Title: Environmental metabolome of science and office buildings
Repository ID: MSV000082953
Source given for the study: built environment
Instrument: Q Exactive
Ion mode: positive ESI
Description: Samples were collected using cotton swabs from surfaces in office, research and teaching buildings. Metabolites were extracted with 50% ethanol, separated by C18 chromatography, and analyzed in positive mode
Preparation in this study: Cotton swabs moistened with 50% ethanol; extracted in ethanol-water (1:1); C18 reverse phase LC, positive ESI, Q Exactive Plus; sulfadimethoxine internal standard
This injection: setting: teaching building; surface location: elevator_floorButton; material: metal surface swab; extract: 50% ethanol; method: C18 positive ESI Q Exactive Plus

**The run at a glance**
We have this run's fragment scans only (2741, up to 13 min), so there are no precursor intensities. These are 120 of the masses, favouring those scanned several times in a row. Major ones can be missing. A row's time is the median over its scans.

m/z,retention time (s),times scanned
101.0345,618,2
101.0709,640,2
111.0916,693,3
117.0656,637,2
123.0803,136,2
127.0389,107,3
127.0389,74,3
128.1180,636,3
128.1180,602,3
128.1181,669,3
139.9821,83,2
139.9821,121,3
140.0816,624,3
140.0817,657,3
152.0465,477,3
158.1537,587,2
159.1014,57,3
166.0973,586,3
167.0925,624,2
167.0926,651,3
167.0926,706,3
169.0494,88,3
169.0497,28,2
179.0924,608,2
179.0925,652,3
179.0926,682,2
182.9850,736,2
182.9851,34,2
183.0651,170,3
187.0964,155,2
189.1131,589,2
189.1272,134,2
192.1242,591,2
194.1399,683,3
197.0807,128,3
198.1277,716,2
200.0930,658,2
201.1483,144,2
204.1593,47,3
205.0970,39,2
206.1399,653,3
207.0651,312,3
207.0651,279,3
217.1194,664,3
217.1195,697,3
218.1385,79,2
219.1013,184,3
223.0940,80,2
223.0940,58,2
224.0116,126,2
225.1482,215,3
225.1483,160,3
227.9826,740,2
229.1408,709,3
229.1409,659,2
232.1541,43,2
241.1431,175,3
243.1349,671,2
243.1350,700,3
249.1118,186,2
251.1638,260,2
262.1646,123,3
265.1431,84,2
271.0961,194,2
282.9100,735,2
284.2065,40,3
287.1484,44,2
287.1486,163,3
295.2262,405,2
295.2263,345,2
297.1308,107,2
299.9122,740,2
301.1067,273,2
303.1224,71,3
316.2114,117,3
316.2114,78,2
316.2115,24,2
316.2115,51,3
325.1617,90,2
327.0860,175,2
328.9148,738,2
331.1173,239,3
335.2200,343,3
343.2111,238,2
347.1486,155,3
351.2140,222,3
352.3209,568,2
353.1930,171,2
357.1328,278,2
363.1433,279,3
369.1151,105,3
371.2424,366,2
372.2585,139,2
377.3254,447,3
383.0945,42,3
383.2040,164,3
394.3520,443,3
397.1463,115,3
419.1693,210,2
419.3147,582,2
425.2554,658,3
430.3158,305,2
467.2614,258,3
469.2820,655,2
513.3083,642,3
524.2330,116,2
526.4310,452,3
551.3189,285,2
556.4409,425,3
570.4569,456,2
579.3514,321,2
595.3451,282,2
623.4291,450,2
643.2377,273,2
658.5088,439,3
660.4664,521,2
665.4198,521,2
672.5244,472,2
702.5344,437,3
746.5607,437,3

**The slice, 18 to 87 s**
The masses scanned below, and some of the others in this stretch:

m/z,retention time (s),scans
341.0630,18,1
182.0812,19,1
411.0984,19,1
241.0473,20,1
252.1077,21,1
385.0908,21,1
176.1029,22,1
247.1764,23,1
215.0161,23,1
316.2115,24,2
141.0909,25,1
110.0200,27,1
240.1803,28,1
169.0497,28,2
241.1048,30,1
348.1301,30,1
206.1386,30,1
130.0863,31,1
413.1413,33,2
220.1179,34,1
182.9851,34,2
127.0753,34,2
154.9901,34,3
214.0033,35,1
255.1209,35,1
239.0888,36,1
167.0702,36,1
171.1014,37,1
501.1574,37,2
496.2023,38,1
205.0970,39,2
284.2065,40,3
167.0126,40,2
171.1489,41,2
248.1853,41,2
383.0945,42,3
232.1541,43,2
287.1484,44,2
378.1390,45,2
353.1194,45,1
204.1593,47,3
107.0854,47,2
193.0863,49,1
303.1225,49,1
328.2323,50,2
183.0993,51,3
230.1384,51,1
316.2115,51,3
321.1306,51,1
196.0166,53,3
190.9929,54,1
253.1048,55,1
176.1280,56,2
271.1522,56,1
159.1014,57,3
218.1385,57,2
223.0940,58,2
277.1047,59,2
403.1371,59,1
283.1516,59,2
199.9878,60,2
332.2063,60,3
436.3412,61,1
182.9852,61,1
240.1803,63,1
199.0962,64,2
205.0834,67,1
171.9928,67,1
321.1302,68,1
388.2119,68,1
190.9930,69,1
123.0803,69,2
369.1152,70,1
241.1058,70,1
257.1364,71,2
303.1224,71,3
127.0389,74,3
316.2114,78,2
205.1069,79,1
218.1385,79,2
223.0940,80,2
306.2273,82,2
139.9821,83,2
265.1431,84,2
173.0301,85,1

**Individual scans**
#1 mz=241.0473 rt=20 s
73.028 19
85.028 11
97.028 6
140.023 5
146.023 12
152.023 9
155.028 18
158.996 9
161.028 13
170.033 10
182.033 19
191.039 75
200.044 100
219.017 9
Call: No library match. No confident formula. Small ions: 97.028 C5H5O2+, 85.028 C4H5O2+, 73.028 C3H5O2+.

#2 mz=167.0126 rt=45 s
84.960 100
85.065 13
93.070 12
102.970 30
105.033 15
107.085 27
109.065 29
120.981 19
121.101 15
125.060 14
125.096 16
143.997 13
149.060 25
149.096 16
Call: Reads as inorganic or metal-containing ion. A better scan would help confirm this.

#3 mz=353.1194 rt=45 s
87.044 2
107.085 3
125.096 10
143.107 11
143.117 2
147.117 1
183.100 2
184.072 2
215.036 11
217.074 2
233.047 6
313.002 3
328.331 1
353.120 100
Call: Best ion formula, uncertain: C15H22NaO8+.

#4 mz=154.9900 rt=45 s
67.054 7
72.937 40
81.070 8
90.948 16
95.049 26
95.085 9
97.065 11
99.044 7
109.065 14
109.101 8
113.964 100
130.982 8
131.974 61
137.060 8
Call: Reads as iron adduct ion (FeC4H7N2O+).

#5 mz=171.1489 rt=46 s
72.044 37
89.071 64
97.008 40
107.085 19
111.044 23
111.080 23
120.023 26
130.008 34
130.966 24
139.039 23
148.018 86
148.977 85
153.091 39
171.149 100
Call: Ion formula C9H19N2O+; adduct and structure open. A better scan would help confirm this. Much of the strong signal is not assigned to this ion.

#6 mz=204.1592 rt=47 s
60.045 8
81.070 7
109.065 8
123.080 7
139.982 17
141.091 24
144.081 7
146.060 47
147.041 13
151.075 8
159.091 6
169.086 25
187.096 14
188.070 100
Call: Best ion formula, uncertain: C10H22NO3+. This spectrum alone may not be enough to confirm it. Much of the strong signal is not assigned to this ion.

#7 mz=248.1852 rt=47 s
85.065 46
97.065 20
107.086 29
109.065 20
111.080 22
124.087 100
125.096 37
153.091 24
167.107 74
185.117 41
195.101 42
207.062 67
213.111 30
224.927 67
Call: Best ion formula, uncertain: C12H26NO4+.
Peak assignments: m/z 185.117 C10H17O3+; m/z 167.107 C10H15O2+; m/z 153.091 C9H13O2+; m/z 111.080 C7H11O+; m/z 109.065 C7H9O+; m/z 107.086 C8H11+; m/z 97.065 C6H9O+; m/z 85.065 C5H9O+

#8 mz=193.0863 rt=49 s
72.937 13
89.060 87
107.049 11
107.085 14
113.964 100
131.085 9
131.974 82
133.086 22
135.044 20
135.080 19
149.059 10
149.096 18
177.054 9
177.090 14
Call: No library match. No confident formula. Precursor loses CO2 to 149.096, C3H2O3 to 107.085. Small ions: 149.096 C10H13O+, 135.080 C9H11O+, 131.085 C10H11+, 107.085 C8H11+, 107.049 C7H7O+.

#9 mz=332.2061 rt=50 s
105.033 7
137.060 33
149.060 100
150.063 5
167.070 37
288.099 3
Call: Best ion formula, uncertain: C16H30NO6+. A better scan would help confirm this.
Peak assignments: m/z 167.070 C9H11O3+; m/z 149.060 C9H9O2+; m/z 137.060 C8H9O2+; m/z 105.033 C7H5O+

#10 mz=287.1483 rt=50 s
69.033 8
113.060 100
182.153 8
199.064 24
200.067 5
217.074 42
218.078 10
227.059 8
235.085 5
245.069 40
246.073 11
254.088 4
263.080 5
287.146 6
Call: [M+H]+ of C14H22O6, probably C=C(C)C(=O)OCCOCCOCCOC(=O)C(=C)C.

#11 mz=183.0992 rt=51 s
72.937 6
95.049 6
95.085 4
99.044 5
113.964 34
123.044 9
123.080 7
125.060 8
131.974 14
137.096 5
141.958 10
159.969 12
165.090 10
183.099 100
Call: Best ion formula, uncertain: C6H11N6O+. A better scan would help confirm this.

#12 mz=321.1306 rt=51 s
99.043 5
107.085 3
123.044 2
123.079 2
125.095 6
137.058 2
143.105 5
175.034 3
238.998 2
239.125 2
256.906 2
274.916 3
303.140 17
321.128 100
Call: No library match. No confident formula. Small ions: 123.044 C7H7O2+, 107.085 C8H11+.

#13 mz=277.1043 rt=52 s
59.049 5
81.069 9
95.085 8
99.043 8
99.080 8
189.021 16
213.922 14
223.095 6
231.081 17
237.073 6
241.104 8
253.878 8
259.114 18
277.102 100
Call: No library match. No confident formula. Small ions: 95.085 C7H11+, 81.069 C6H9+, 59.049 C3H7O+.

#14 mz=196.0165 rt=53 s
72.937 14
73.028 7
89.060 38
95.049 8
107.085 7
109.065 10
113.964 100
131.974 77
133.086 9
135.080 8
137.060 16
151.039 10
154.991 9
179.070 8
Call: Reads as iron adduct ion (FeC6H10N3O+).

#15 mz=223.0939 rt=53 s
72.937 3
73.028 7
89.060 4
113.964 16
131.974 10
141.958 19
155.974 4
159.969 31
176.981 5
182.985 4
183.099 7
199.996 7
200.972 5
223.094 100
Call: Ion formula C10H16NaO4+; adduct and structure open. This ion alone may not settle the call.

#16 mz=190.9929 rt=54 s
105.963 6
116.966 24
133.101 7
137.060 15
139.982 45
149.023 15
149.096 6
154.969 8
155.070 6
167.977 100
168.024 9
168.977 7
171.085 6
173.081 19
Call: Reads as inorganic or metal-containing ion. A better scan would help confirm this.

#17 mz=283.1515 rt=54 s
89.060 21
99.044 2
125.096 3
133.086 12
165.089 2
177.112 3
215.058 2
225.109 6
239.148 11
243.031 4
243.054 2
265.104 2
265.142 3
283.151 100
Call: Best ion formula, uncertain: C13H24NaO5+.
Peak assignments: m/z 283.151 precursor; m/z 225.109 C10H18NaO4+; m/z 177.112 C8H17O4+; m/z 165.089 C8H14NaO2+; m/z 133.086 C6H13O3+; m/z 99.044 C5H7O2+; m/z 89.060 C4H9O2+

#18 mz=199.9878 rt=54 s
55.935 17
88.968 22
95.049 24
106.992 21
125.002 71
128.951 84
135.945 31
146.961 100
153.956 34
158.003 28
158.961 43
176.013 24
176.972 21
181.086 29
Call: Reads as iron adduct ion (FeC5H8N2O3+).

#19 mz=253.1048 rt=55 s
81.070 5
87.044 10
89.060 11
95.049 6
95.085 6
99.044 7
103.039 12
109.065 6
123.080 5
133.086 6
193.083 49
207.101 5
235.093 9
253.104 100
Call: Best ion formula, uncertain: C11H18NaO5+. This ion alone may not settle the call.
Peak assignments: m/z 253.104 precursor; m/z 235.093 C11H16NaO4+; m/z 193.083 C9H14NaO3+; m/z 133.086 C6H13O3+; m/z 123.080 C8H11O+; m/z 109.065 C7H9O+; m/z 103.039 C4H7O3+; m/z 99.044 C5H7O2+; m/z 95.085 C7H11+; m/z 95.049 C6H7O+; m/z 89.060 C4H9O2+; m/z 87.044 C4H7O2+; m/z 81.070 C6H9+

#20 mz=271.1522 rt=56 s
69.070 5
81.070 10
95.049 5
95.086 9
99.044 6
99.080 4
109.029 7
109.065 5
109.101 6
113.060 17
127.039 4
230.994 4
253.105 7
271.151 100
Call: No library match. No confident formula. Small ions: 127.039 C6H7O3+, 113.060 C6H9O2+, 109.101 C8H13+, 109.065 C7H9O+, 109.029 C6H5O2+, 99.080 C6H11O+, 99.044 C5H7O2+, 95.086 C7H11+, 95.049 C6H7O+, 81.070 C6H9+, 69.070 C5H9+.

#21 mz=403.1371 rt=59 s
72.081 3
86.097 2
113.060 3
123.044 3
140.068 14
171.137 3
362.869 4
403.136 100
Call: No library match. Candidate ion formulas, none certain: C20H20N4NaO4+, score 0.08. Small ions: 123.044 C7H7O2+, 113.060 C6H9O2+, 86.097 C5H12N+, 72.081 C4H10N+. Often a marker: 86.097 (leucine or isoleucine immonium); isomers are possible.

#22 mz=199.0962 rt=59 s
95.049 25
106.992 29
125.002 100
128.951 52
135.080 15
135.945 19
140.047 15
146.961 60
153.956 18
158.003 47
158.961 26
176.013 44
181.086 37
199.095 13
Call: Likely formula C10H14O4 ([M+H]+, ion C10H15O4+). Much of the strong signal is not assigned to this ion.

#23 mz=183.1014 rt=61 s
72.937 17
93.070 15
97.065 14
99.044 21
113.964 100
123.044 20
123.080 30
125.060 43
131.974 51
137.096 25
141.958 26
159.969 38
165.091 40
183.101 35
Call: Likely formula C10H14O3 ([M+H]+, ion C10H15O3+).
Peak assignments: m/z 183.101 precursor; m/z 165.091 C10H13O2+; m/z 137.096 C9H13O+; m/z 125.060 C7H9O2+; m/z 123.080 C8H11O+; m/z 123.044 C7H7O2+; m/z 99.044 C5H7O2+; m/z 97.065 C6H9O+; m/z 93.070 C7H9+

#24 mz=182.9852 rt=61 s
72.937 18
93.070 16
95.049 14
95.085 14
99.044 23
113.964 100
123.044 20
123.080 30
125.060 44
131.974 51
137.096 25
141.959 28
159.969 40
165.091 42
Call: Reads as iron adduct ion (FeC5H7N2O2+).

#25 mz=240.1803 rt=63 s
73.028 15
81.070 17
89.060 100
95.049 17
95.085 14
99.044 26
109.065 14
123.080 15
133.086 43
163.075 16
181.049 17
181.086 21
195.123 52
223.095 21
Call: Likely formula C10H22O5 ([M+NH4]+, ion C10H26NO5+). A better scan would help confirm this.
Peak assignments: m/z 195.123 C8H19O5+; m/z 123.080 C8H11O+; m/z 109.065 C7H9O+; m/z 99.044 C5H7O2+; m/z 95.085 C7H11+; m/z 95.049 C6H7O+; m/z 89.060 C4H9O2+; m/z 81.070 C6H9+; m/z 73.028 C3H5O2+

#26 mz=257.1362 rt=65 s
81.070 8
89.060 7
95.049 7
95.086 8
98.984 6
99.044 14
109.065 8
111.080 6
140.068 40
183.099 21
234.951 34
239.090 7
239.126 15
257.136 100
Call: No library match. No confident formula. Precursor loses H2O to 239.126. Small ions: 95.086 C7H11+, 89.060 C4H9O2+, 81.070 C6H9+. Often a marker: 89.060 (polyethylene glycol unit); isomers are possible.

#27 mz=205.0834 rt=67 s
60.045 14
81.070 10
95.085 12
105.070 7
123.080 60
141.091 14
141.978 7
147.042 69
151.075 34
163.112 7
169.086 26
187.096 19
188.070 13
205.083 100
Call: Best ion formula, uncertain: C10H14NaO3+.
Peak assignments: m/z 205.083 precursor; m/z 169.086 C9H13O3+; m/z 151.075 C9H11O2+; m/z 147.042 C7H8NaO2+; m/z 141.091 C8H13O2+; m/z 123.080 C8H11O+; m/z 105.070 C8H9+; m/z 95.085 C7H11+; m/z 81.070 C6H9+

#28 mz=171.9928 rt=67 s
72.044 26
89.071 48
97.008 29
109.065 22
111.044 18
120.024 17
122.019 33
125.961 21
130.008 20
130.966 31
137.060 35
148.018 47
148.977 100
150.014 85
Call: Reads as iron adduct ion (FeC4H8N2O2+). A better scan would help confirm this.

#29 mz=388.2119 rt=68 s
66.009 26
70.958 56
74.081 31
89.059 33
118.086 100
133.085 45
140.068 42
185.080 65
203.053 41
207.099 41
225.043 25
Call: Best ion formula, uncertain: C22H30NO5+. A better scan would help confirm this.

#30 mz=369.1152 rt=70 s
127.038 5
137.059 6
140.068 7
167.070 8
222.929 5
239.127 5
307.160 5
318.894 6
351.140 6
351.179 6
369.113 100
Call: Likely formula C15H22O9 ([M+Na]+, ion C15H22NaO9+).

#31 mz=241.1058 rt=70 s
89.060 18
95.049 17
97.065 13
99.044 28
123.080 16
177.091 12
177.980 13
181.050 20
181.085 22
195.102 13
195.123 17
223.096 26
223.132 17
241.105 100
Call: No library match. No confident formula. Precursor loses H2O to 223.096, C2H4O2 to 181.085, CH2O2 + H2O to 177.091, C6H10O4 to 95.049. Small ions: 123.080 C8H11O+, 99.044 C5H7O2+, 97.065 C6H9O+, 95.049 C6H7O+, 89.060 C4H9O2+. Often a marker: 89.060 (polyethylene glycol unit); isomers are possible.

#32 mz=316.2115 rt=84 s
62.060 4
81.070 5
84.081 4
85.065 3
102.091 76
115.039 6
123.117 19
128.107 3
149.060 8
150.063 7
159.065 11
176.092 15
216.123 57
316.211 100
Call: Likely formula C16H29NO5 ([M+H]+, ion C16H30NO5+).
Peak assignments: m/z 316.211 precursor; m/z 216.123 C10H18NO4+; m/z 176.092 C7H14NO4+; m/z 159.065 C7H11O4+; m/z 149.060 C9H9O2+; m/z 128.107 C7H14NO+; m/z 123.117 C9H15+; m/z 115.039 C5H7O3+; m/z 102.091 C5H12NO+; m/z 85.065 C5H9O+; m/z 84.081 C5H10N+; m/z 81.070 C6H9+; m/z 62.060 C2H8NO+
Chance of each structure for C16H29NO5 [M+H]+: COC(=O)CCC(=O)OCCN1C(C)(C)CC(O)CC1(C)C (49%); C=C(CC(=O)OC)OOCCN1C(C)(C)CC(O)CC1(C)C (6%); COC(=O)CCC(=O)OCCN1C(C)(C)CCC(O)C1(C)C (3%); not listed (42%)

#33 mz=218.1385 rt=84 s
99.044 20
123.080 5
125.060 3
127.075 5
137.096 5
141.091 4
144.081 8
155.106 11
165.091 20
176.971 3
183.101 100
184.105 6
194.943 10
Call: Ion formula C10H20NO4+; adduct and structure open.
Peak assignments: m/z 183.101 C10H15O3+; m/z 165.091 C10H13O2+; m/z 155.106 C9H15O2+; m/z 141.091 C8H13O2+; m/z 137.096 C9H13O+; m/z 127.075 C7H11O2+; m/z 123.080 C8H11O+; m/z 99.044 C5H7O2+

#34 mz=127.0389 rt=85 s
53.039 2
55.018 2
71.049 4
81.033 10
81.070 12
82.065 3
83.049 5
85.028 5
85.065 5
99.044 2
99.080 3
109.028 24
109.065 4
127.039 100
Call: Ion formula C6H7O3+; adduct and structure open.
Peak assignments: m/z 127.039 precursor; m/z 109.028 C6H5O2+; m/z 99.044 C5H7O2+; m/z 85.028 C4H5O2+; m/z 83.049 C5H7O+; m/z 81.033 C5H5O+; m/z 71.049 C4H7O+; m/z 55.018 C3H3O+; m/z 53.039 C4H5+

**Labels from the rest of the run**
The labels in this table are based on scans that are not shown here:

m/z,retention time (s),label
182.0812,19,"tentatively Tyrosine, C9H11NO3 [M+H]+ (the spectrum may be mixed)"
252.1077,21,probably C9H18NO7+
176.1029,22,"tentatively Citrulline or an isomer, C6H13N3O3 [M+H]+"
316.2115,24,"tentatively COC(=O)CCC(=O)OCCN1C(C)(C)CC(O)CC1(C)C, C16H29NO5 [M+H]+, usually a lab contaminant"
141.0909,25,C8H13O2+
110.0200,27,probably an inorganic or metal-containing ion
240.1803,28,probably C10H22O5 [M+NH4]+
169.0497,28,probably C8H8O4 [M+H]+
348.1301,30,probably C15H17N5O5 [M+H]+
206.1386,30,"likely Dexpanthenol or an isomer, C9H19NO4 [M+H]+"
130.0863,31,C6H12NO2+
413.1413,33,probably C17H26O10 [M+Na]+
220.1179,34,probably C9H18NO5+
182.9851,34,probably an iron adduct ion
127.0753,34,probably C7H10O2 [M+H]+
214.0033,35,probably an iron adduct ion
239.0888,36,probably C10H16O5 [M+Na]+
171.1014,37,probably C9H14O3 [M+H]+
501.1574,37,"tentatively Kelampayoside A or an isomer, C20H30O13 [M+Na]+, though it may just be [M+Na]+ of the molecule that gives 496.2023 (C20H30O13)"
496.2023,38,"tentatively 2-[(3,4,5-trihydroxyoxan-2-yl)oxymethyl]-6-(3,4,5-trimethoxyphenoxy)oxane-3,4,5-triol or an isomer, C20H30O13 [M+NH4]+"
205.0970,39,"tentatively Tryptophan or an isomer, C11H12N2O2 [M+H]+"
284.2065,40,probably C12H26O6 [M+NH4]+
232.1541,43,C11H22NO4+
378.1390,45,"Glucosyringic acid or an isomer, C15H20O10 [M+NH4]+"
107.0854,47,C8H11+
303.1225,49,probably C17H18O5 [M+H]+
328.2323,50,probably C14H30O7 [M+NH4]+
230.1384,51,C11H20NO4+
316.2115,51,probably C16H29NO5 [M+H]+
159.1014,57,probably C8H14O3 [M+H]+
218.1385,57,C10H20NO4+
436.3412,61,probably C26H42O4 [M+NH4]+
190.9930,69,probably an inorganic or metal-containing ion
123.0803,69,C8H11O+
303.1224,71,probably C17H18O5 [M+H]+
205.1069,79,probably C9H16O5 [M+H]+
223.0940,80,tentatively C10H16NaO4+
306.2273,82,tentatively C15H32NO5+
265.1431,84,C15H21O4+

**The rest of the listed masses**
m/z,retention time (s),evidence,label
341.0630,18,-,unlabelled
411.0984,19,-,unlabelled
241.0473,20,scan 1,unlabelled
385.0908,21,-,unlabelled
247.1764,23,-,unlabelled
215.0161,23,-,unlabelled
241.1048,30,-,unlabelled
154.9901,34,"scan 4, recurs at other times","probably an iron adduct ion (perhaps background, or a peak's tail)"
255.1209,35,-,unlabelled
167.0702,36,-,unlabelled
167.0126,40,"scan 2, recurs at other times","probably an inorganic or metal-containing ion (perhaps background, or a peak's tail)"
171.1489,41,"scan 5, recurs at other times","probably C9H19N2O+ (the spectrum may be mixed) (perhaps background, or a peak's tail)"
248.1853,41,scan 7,tentatively C12H26NO4+
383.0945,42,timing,probably [M+Na]+ of the molecule that gives 378.1390 (Glucosyringic acid or an isomer)
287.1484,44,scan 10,"likely C=C(C)C(=O)OCCOCCOCCOC(=O)C(=C)C, C14H22O6 [M+H]+, usually a lab contaminant"
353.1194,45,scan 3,tentatively C15H22NaO8+
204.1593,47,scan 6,tentatively C10H22NO3+ (the spectrum may be mixed)
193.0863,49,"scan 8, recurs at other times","unlabelled (perhaps background, or a peak's tail)"
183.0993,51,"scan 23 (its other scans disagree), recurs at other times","probably C10H14O3 [M+H]+ (perhaps background, or a peak's tail)"
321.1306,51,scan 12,unlabelled
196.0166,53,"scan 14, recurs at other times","probably an iron adduct ion (perhaps background, or a peak's tail)"
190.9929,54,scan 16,probably an inorganic or metal-containing ion
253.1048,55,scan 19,tentatively C11H18NaO5+
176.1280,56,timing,probably [M+NH4]+ of the molecule that gives 159.1014 (C8H14O3)
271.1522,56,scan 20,unlabelled
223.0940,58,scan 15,probably C10H16NaO4+
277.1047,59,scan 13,unlabelled
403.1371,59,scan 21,unlabelled
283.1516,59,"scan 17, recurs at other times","tentatively C13H24NaO5+ (perhaps background, or a peak's tail)"
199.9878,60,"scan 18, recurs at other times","probably an iron adduct ion (perhaps background, or a peak's tail)"
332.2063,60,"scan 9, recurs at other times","tentatively C16H30NO6+ (perhaps background, or a peak's tail)"
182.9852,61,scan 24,probably an iron adduct ion
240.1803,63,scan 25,probably C10H22O5 [M+NH4]+
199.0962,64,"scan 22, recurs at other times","probably C10H14O4 [M+H]+ (the spectrum may be mixed) (perhaps background, or a peak's tail)"
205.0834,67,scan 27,tentatively C10H14NaO3+
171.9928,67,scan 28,probably an iron adduct ion
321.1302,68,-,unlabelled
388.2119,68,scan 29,tentatively C22H30NO5+
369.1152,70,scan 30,probably C15H22O9 [M+Na]+
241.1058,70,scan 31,unlabelled
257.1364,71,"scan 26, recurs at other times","unlabelled (perhaps background, or a peak's tail)"
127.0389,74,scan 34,C6H7O3+
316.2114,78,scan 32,probably C16H29NO5 [M+H]+
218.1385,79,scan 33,C10H20NO4+
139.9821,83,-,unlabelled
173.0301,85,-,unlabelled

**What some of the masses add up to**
- At 45 s, 2 masses probably come from one molecule, Glucosyringic acid or an isomer (C15H20O10): 378.1390 [M+NH4]+ and 383.0945 [M+Na]+.
- At 57 s, 2 masses probably come from one molecule, C8H14O3: 159.1014 [M+H]+ and 176.1280 [M+NH4]+.